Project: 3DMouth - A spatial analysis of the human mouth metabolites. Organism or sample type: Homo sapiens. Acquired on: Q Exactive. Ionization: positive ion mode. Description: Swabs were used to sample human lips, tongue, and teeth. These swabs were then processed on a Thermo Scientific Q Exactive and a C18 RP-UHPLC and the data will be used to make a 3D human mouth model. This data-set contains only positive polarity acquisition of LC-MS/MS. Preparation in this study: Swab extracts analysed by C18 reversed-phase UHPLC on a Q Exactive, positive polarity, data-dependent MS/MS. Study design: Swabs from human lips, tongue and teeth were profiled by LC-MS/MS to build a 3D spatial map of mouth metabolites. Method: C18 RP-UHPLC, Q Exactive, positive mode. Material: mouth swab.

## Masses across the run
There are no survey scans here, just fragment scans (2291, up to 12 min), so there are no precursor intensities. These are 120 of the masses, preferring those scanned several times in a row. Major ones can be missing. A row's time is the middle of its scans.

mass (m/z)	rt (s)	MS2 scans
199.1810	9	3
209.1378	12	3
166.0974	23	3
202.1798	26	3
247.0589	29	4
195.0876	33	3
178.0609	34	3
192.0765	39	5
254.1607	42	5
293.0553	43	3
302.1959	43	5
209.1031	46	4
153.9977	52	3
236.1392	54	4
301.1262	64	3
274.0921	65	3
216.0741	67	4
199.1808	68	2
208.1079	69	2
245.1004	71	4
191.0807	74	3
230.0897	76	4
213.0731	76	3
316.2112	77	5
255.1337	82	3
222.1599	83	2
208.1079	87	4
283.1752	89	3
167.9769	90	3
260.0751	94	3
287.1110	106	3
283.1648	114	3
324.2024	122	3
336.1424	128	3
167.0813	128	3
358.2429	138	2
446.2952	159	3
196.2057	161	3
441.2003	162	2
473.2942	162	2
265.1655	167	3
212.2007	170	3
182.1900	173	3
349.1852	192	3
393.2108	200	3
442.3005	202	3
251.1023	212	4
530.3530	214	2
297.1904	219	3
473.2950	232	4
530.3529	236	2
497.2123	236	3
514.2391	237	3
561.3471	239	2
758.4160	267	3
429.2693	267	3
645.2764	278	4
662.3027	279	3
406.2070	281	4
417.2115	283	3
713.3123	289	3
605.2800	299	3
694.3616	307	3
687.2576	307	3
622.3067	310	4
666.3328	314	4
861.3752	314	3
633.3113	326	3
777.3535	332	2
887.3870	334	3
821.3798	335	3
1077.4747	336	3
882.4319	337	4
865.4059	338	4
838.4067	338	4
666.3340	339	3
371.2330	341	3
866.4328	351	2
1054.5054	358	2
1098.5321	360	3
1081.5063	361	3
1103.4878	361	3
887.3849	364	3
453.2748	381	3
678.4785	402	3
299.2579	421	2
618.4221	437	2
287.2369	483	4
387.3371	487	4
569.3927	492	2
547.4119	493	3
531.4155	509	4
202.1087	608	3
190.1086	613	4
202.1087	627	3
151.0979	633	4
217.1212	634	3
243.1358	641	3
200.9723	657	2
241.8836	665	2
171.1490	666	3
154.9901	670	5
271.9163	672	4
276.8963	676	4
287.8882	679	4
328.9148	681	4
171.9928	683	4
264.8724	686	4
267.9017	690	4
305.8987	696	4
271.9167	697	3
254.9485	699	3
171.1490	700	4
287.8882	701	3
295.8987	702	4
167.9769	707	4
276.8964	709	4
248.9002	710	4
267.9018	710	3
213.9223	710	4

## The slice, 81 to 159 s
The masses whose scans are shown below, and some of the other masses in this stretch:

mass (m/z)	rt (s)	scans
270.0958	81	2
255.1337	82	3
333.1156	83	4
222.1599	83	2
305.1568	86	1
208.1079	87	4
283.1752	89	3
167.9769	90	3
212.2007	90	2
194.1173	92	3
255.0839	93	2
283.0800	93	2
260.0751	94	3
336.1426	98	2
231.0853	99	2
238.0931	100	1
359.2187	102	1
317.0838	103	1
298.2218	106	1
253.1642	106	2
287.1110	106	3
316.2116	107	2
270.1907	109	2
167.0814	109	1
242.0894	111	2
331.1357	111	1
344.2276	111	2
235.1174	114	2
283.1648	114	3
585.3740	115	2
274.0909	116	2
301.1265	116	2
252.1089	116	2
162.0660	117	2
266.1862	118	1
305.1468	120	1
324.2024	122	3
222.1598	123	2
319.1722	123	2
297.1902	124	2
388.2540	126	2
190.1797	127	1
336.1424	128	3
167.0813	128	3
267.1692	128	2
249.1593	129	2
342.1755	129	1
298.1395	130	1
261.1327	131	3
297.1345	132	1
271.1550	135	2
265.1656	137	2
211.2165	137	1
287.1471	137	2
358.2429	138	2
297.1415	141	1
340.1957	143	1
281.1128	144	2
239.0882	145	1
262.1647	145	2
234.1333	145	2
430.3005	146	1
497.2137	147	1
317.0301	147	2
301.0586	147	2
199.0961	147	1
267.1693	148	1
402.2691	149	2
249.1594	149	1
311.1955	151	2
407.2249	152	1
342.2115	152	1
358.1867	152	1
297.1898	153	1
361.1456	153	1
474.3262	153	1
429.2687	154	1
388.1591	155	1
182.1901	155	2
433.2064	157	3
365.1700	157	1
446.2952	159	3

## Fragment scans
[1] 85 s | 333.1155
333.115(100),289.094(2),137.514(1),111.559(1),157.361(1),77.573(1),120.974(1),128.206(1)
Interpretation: Tentative composition C12H22NaO9+. A better scan would help confirm this.

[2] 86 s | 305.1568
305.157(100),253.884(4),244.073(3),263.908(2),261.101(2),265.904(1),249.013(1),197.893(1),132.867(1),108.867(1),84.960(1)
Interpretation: Tentative composition C12H26NaO7+. A better scan would help confirm this.

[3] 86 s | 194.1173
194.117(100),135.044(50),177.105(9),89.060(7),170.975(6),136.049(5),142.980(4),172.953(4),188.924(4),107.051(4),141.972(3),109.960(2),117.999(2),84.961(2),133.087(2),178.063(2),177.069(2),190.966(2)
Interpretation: The ion is C11H16NO2+. A better scan would help confirm this.
Peak assignments: 135.044: C8H7O2+ (C3H9N lost); 194.117: precursor

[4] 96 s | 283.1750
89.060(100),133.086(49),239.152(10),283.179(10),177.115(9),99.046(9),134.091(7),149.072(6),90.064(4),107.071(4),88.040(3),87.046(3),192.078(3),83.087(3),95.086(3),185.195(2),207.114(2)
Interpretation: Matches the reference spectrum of Hexaethylene glycol. Formula C12H26O7, ion [M+H]+, structure OCCOCCOCCOCCOCCOCCO. Class: Organic oxygen compounds > Organooxygen compounds.
Peak assignments: 89.060: C4H9O2+ (*CCOCCO); 283.179: precursor

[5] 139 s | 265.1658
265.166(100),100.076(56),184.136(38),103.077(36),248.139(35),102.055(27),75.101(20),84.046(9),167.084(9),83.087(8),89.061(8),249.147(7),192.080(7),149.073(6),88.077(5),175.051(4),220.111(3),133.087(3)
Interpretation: Tentative composition C13H21N4O2+. A better scan would help confirm this.

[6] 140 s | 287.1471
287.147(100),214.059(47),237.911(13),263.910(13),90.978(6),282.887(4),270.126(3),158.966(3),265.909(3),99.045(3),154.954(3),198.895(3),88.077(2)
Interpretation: Tentative composition C13H20N4NaO2+. This ion alone may not settle the call.
Peak assignments: 88.077: C4H10NO+; 99.045: C5H7O2+; 214.059: C9H9N3NaO2+ (C4H11N lost); 287.147: precursor

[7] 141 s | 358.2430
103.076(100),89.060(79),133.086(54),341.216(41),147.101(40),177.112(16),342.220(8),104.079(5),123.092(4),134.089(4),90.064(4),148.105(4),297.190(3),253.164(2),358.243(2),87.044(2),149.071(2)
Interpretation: Likely COCCOCCOCCOCCOCCOCCOCCO (C15H32O8, [M+NH4]+). Class: Organooxygen compounds.
Peak assignments: 89.060: C4H9O2+; 103.076: C5H11O2+ (*CCOCCOC); 147.101: C7H15O3+ (*CCOCCOCCOC); 177.112: C8H17O4+; 341.216: C15H33O8+ (NH3 lost); 358.243: precursor
Ranked candidates for C15H32O8 [M+NH4]+: COCCOCCOCCOCCOCCOCCOCCO, p=0.76; something else, p=0.24

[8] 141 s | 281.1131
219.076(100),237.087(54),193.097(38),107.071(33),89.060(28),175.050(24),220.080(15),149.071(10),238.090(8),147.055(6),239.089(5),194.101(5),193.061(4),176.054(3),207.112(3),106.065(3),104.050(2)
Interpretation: Tentative composition C13H17N2O5+. This ion alone may not settle the call.
Peak assignments: 89.060: C4H9O2+; 107.071: C4H11O3+; 147.055: C8H7N2O+; 149.071: C8H9N2O+; 175.050: C9H7N2O2+; 193.061: C9H9N2O3+ (C4H8O2 lost); 193.097: C10H13N2O2+ (C3H4O3 lost); 219.076: C11H11N2O3+ (C2H6O2 lost); 237.087: C11H13N2O4+ (C2H4O lost)

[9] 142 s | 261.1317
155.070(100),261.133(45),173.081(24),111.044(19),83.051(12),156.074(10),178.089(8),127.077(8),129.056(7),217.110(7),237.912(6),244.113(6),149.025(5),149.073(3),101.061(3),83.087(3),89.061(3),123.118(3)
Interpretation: Reads as magnesium adduct ion (MgC12H19N3O2+).

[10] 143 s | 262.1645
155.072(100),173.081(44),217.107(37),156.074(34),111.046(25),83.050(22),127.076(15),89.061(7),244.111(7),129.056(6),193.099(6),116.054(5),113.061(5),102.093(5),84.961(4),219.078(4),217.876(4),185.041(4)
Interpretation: Tentative composition C12H24NO5+. A better scan would help confirm this.

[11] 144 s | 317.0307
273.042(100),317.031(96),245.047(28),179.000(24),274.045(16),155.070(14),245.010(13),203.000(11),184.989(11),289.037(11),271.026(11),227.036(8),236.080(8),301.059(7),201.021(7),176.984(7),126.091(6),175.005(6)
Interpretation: Precursor loses CO to 289.037, CO2 to 273.042, CH2O2 to 271.026, C5H8O4 to 184.989. Formula: undetermined. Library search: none.

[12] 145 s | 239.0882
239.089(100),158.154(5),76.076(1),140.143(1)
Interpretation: The ion is C10H16NaO5+. This ion alone may not settle the call.

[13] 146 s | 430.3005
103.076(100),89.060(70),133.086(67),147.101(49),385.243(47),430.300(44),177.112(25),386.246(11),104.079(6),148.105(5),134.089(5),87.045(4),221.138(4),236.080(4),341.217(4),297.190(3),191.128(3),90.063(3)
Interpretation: Precursor loses C2H7N to 385.243. Small ions: 103.076 C5H11O2+, 89.060 C4H9O2+. Formula: undetermined. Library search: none.

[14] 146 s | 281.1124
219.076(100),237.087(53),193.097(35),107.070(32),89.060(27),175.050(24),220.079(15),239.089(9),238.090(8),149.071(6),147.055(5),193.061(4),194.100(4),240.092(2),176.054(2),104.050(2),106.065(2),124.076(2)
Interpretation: Small ions: 107.070 C4H11O3+, 89.060 C4H9O2+. Tentative formulas, best first: C13H17N2O5+, score 0.29. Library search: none.

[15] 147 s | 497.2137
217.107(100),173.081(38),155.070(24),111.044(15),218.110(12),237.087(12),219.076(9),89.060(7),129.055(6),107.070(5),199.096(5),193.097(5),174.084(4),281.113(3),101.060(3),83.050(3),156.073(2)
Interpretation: Reads as magnesium adduct ion (MgC17H37N4O9S+).

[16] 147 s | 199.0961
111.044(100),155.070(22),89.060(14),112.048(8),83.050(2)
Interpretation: Tentative composition C10H15O4+.
Peak assignments: 89.060: C4H9O2+; 111.044: C6H7O2+ (C4H8O2 lost)

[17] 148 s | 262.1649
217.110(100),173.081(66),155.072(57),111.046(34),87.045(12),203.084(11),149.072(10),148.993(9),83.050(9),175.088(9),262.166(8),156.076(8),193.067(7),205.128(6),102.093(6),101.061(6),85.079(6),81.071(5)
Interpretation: Tentative composition C12H24NO5+. A better scan would help confirm this. Some main peaks are unassigned, so the spectrum may be mixed.

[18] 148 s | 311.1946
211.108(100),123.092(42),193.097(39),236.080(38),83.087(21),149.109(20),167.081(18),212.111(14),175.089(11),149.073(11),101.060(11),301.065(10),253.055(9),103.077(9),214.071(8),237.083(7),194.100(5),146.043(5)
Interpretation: Tentative composition C16H27N2O4+.
Peak assignments: 101.060: C5H9O2+; 123.092: C7H11N2+; 167.081: C8H11N2O2+; 193.097: C10H13N2O2+; 211.108: C10H15N2O3+

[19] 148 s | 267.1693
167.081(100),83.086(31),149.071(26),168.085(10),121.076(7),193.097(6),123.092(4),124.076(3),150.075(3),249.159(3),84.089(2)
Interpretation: Tentative composition C14H23N2O3+.
Peak assignments: 83.086: C6H11+; 121.076: C7H9N2+; 123.092: C7H11N2+; 149.071: C8H9N2O+; 167.081: C8H11N2O2+; 193.097: C10H13N2O2+ (C4H10O lost)

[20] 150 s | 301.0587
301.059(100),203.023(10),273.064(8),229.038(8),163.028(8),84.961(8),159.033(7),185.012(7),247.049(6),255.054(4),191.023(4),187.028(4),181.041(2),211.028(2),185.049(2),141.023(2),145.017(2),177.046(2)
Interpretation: Likely metal adduct ion.

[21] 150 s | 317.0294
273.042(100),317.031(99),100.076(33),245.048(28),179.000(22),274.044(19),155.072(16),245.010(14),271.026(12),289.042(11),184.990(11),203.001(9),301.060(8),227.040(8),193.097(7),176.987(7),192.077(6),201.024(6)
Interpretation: Precursor loses CO2 to 273.042, CH2O2 to 271.026. Small ions: 100.076 C5H10NO+. Formula: undetermined. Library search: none.

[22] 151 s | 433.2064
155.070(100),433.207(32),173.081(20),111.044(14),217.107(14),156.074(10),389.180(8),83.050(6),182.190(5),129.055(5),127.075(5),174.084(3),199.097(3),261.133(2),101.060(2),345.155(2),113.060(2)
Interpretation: [M+H]+ of C20H32O10; best candidate, uncertain: 1,4,7,14,17,20-hexaoxacyclohexacosane-8,13,21,26-tetrone, O=C1CCCCC(=O)OCCOCCOC(=O)CCCCC(=O)OCCOCCO1. Class: Carboxylic acids and derivatives.
Peak assignments: 83.050: C5H7O+; 111.044: C6H7O2+; 127.075: C7H11O2+; 129.055: C6H9O3+; 173.081: C8H13O4+; 217.107: C10H17O5+; 389.180: C18H29O9+ (C2H4O lost); 433.207: precursor
Ranked candidates for C20H32O10 [M+H]+: 1,4,7,14,17,20-hexaoxacyclohexacosane-8,13,21,26-tetrone, O=C1CCCCC(=O)OCCOCCOC(=O)CCCCC(=O)OCCOCCO1, p=0.67; something else, p=0.33

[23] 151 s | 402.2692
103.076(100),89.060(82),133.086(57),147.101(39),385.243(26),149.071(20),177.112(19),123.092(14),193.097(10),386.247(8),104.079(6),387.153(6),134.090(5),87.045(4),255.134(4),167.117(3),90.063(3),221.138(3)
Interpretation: Likely COCCOCCOCCOCCOCCOCCOCCOCCO (C17H36O9, [M+NH4]+). Class: Organooxygen compounds.
Peak assignments: 87.045: C4H7O2+; 89.060: C4H9O2+; 103.076: C5H11O2+ (*CCOCCOC); 147.101: C7H15O3+ (*CCOCCOCCOC); 177.112: C8H17O4+; 385.243: C17H37O9+ (NH3 lost)
Ranked candidates for C17H36O9 [M+NH4]+: COCCOCCOCCOCCOCCOCCOCCOCCO, p=0.76; something else, p=0.24

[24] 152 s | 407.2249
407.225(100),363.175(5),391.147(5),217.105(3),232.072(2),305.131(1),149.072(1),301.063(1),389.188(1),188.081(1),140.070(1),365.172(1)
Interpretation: Comes out with scan 23, and the two masses fit one molecule, C17H36O9, as [M+NH4]+ there and [M+Na]+ here. So this ion is probably C17H36NaO9+.

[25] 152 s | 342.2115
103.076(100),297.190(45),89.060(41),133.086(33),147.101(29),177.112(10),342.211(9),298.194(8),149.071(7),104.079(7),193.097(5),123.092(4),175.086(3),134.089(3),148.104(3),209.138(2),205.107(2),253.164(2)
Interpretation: Tentatively COCCOCCOCCOCCOCCOCCOC=O or a related isomer (C14H28O8, [M+NH4]+).
Peak assignments: 89.060: C4H9O2+; 103.076: C5H11O2+; 147.101: C7H15O3+; 177.112: C8H17O4+; 297.190: C13H29O7+ (CH3NO lost); 342.211: precursor
Ranked candidates for C14H28O8 [M+NH4]+: COCCOCCOCCOCCOCCOCCOC=O, p=0.33; something else, p=0.67

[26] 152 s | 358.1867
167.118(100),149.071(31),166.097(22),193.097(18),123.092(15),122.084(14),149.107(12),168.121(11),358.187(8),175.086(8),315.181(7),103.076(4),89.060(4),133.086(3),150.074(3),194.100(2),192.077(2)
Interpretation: Ion C18H24N5O3+, likely [M+H]+ of C18H23N5O3; structure open.
Peak assignments: 103.076: C5H11O2+; 122.084: C7H10N2+•; 123.092: C7H11N2+; 149.071: C8H9N2O+; 149.107: C9H13N2+; 166.097: C8H12N3O+; 167.118: C9H15N2O+; 175.086: C10H11N2O+; 193.097: C10H13N2O2+; 315.181: C17H23N4O2+ (HNCO lost); 358.187: precursor

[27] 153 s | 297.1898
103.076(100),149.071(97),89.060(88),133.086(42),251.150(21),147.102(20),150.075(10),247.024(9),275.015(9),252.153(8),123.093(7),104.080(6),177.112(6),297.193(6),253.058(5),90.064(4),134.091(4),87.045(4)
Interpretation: Tentatively hexaethylene glycol monomethyl ether, COCCOCCOCCOCCOCCOCCO or a related isomer (C13H28O7, [M+H]+). Class: Organooxygen compounds.
Peak assignments: 89.060: C4H9O2+; 103.076: C5H11O2+; 147.102: C7H15O3+; 177.112: C8H17O4+; 251.150: C11H23O6+ (C2H6O lost); 297.193: precursor
Ranked candidates for C13H28O7 [M+H]+: hexaethylene glycol monomethyl ether, COCCOCCOCCOCCOCCOCCO, p=0.44; something else, p=0.56

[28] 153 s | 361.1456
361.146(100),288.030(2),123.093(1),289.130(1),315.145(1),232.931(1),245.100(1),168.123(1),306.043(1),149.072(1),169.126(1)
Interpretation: Tentative composition C14H26NaO9+. A better scan would help confirm this.

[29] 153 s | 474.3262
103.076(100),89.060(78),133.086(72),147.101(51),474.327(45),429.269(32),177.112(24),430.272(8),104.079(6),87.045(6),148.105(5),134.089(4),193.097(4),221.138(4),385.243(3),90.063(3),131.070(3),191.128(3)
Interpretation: Ion C21H48NO10+, likely [M+NH4]+ of C21H44O10; structure open. Class: Organooxygen compounds. A better scan would help confirm this.
Peak assignments: 87.045: C4H7O2+; 89.060: C4H9O2+; 103.076: C5H11O2+; 147.101: C7H15O3+; 177.112: C8H17O4+; 429.269: C19H41O10+ (C2H7N lost); 474.327: precursor

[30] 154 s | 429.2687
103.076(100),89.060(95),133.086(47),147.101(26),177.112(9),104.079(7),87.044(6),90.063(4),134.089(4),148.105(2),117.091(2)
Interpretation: Likely nonaethylene glycol monomethyl ether, COCCOCCOCCOCCOCCOCCOCCOCCOCCO (C19H40O10, [M+H]+). Class: Organooxygen compounds.
Peak assignments: 87.044: C4H7O2+; 89.060: C4H9O2+; 103.076: C5H11O2+ (*CCOCCOC); 147.101: C7H15O3+ (*CCOCCOCCOC); 177.112: C8H17O4+
Ranked candidates for C19H40O10 [M+H]+: nonaethylene glycol monomethyl ether, COCCOCCOCCOCCOCCOCCOCCOCCOCCO, p=0.76; something else, p=0.24

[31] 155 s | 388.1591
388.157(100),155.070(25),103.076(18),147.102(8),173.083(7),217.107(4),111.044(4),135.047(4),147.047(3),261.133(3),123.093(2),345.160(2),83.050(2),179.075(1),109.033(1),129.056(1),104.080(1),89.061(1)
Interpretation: Small ions: 111.044 C6H7O2+, 103.076 C5H11O2+. Formula: undetermined. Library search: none.

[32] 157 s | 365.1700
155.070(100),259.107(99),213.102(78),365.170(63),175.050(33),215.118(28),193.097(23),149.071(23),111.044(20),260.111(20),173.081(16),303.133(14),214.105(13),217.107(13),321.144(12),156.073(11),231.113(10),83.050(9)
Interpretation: Ion C18H25N2O6+, likely [M+H]+ of C18H24N2O6; structure open.
Peak assignments: 83.050: C5H7O+; 111.044: C6H7O2+; 149.071: C8H9N2O+; 173.081: C8H13O4+; 175.050: C9H7N2O2+; 193.097: C10H13N2O2+; 213.102: C13H13N2O+; 215.118: C13H15N2O+; 217.107: C10H17O5+; 231.113: C13H15N2O2+; 259.107: C14H15N2O3+; 303.133: C16H19N2O4+ (C2H6O2 lost); 321.144: C16H21N2O5+ (C2H4O lost); 365.170: precursor

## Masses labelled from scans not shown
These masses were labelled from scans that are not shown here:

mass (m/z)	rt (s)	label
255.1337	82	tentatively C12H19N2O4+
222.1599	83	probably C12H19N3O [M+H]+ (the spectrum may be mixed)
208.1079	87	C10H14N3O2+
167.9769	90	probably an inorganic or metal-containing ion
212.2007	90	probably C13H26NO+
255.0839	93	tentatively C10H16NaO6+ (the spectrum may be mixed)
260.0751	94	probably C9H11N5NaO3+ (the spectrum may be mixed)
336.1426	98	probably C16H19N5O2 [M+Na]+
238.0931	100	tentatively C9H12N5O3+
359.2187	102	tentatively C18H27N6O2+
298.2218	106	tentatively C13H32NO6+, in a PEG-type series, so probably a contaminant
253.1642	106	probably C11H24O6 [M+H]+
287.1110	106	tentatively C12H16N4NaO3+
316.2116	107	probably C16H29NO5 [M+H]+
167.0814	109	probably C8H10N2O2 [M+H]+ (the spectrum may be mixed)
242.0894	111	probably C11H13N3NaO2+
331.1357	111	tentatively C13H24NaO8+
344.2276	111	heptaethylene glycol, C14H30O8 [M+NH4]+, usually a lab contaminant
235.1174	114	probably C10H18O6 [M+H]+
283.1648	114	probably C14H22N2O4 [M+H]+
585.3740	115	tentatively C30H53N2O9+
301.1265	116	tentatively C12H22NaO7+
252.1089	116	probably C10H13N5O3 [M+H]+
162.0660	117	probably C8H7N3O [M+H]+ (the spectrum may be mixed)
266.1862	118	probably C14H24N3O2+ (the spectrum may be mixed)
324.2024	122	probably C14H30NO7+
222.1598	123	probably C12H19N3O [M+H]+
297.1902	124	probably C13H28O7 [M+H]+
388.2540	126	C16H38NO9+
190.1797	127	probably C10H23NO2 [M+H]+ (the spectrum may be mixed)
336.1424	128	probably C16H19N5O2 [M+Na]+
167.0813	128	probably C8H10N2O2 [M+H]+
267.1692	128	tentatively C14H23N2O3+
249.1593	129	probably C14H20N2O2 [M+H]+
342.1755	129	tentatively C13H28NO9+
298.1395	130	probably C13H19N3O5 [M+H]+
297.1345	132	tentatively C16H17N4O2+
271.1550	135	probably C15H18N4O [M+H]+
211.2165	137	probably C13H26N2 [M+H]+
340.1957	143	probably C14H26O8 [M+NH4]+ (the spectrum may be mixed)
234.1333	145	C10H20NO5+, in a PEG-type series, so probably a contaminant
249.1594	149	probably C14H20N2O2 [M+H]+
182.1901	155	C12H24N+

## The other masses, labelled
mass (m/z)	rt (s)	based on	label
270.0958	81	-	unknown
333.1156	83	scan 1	tentatively C12H22NaO9+
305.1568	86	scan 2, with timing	probably [M+Na]+ of the molecule that gives 283.1752 (putatively Hexaethylene glycol), usually a lab contaminant
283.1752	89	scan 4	putatively Hexaethylene glycol, C12H26O7 [M+H]+, usually a lab contaminant
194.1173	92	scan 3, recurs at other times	probably C11H16NO2+ (perhaps background, or a peak's tail)
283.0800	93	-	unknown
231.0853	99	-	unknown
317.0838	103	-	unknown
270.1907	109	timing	probably [M+NH4]+ of the molecule that gives 253.1642 (C11H24O6)
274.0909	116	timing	probably [M+Na]+ of the molecule that gives 252.1089 (C10H13N5O3)
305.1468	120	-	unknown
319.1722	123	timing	probably [M+Na]+ of the molecule that gives 297.1902 (C13H28O7)
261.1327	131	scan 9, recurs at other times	probably a magnesium adduct ion (perhaps background, or a peak's tail)
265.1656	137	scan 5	tentatively C13H21N4O2+
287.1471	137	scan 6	tentatively C13H20N4NaO2+
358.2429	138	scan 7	likely COCCOCCOCCOCCOCCOCCOCCO, C15H32O8 [M+NH4]+, usually a lab contaminant
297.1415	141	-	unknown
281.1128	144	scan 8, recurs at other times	tentatively C13H17N2O5+ (perhaps background, or a peak's tail)
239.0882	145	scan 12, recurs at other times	probably C10H16NaO5+ (perhaps background, or a peak's tail)
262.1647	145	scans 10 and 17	tentatively C12H24NO5+
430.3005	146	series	likely an ethoxylated polymer, in a series with steps of C2H4O
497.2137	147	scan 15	probably a magnesium adduct ion
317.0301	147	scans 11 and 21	unknown
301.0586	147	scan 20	probably a metal adduct ion
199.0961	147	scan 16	tentatively C10H15O4+
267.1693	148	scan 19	tentatively C14H23N2O3+
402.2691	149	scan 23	likely COCCOCCOCCOCCOCCOCCOCCOCCO, C17H36O9 [M+NH4]+, usually a lab contaminant
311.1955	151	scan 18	tentatively C16H27N2O4+
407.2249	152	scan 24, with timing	probably [M+Na]+ of the molecule that gives 402.2691 (likely COCCOCCOCCOCCOCCOCCOCCOCCO), usually a lab contaminant
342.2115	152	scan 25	tentatively COCCOCCOCCOCCOCCOCCOC=O or an isomer, C14H28O8 [M+NH4]+, usually a lab contaminant
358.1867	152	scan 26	probably C18H23N5O3 [M+H]+
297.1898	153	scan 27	tentatively hexaethylene glycol monomethyl ether or an isomer, C13H28O7 [M+H]+, usually a lab contaminant
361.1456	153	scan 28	tentatively C14H26NaO9+
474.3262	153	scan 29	probably C21H44O10 [M+NH4]+, in a PEG-type series, so probably a contaminant
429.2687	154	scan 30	likely nonaethylene glycol monomethyl ether, C19H40O10 [M+H]+, usually a lab contaminant
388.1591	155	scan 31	unknown
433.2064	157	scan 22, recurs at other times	tentatively 1,4,7,14,17,20-hexaoxacyclohexacosane-8,13,21,26-tetrone, C20H32O10 [M+H]+, usually a lab contaminant (perhaps background, or a peak's tail)
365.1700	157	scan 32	probably C18H24N2O6 [M+H]+
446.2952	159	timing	probably [M+NH4]+ of the molecule that gives 429.2687 (likely nonaethylene glycol monomethyl ether), usually a lab contaminant

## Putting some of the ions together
- At 89 s, 2 masses probably come from one molecule, putatively Hexaethylene glycol (C12H26O7), usually a lab contaminant: 283.1752 [M+H]+ and 305.1568 [M+Na]+.
- At 106 s, 2 masses probably come from one molecule, C11H24O6: 253.1642 [M+H]+ and 270.1907 [M+NH4]+.
- At 116 s, 2 masses probably come from one molecule, C10H13N5O3: 252.1089 [M+H]+ and 274.0909 [M+Na]+.
- At 124 s, 2 masses probably come from one molecule, C13H28O7: 297.1902 [M+H]+ and 319.1722 [M+Na]+.
- At 149 s, 2 masses probably come from one molecule, likely COCCOCCOCCOCCOCCOCCOCCOCCO (C17H36O9), usually a lab contaminant: 402.2691 [M+NH4]+ and 407.2249 [M+Na]+.
- At 154 s, 2 masses probably come from one molecule, likely nonaethylene glycol monomethyl ether (C19H40O10), usually a lab contaminant: 429.2687 [M+H]+ and 446.2952 [M+NH4]+.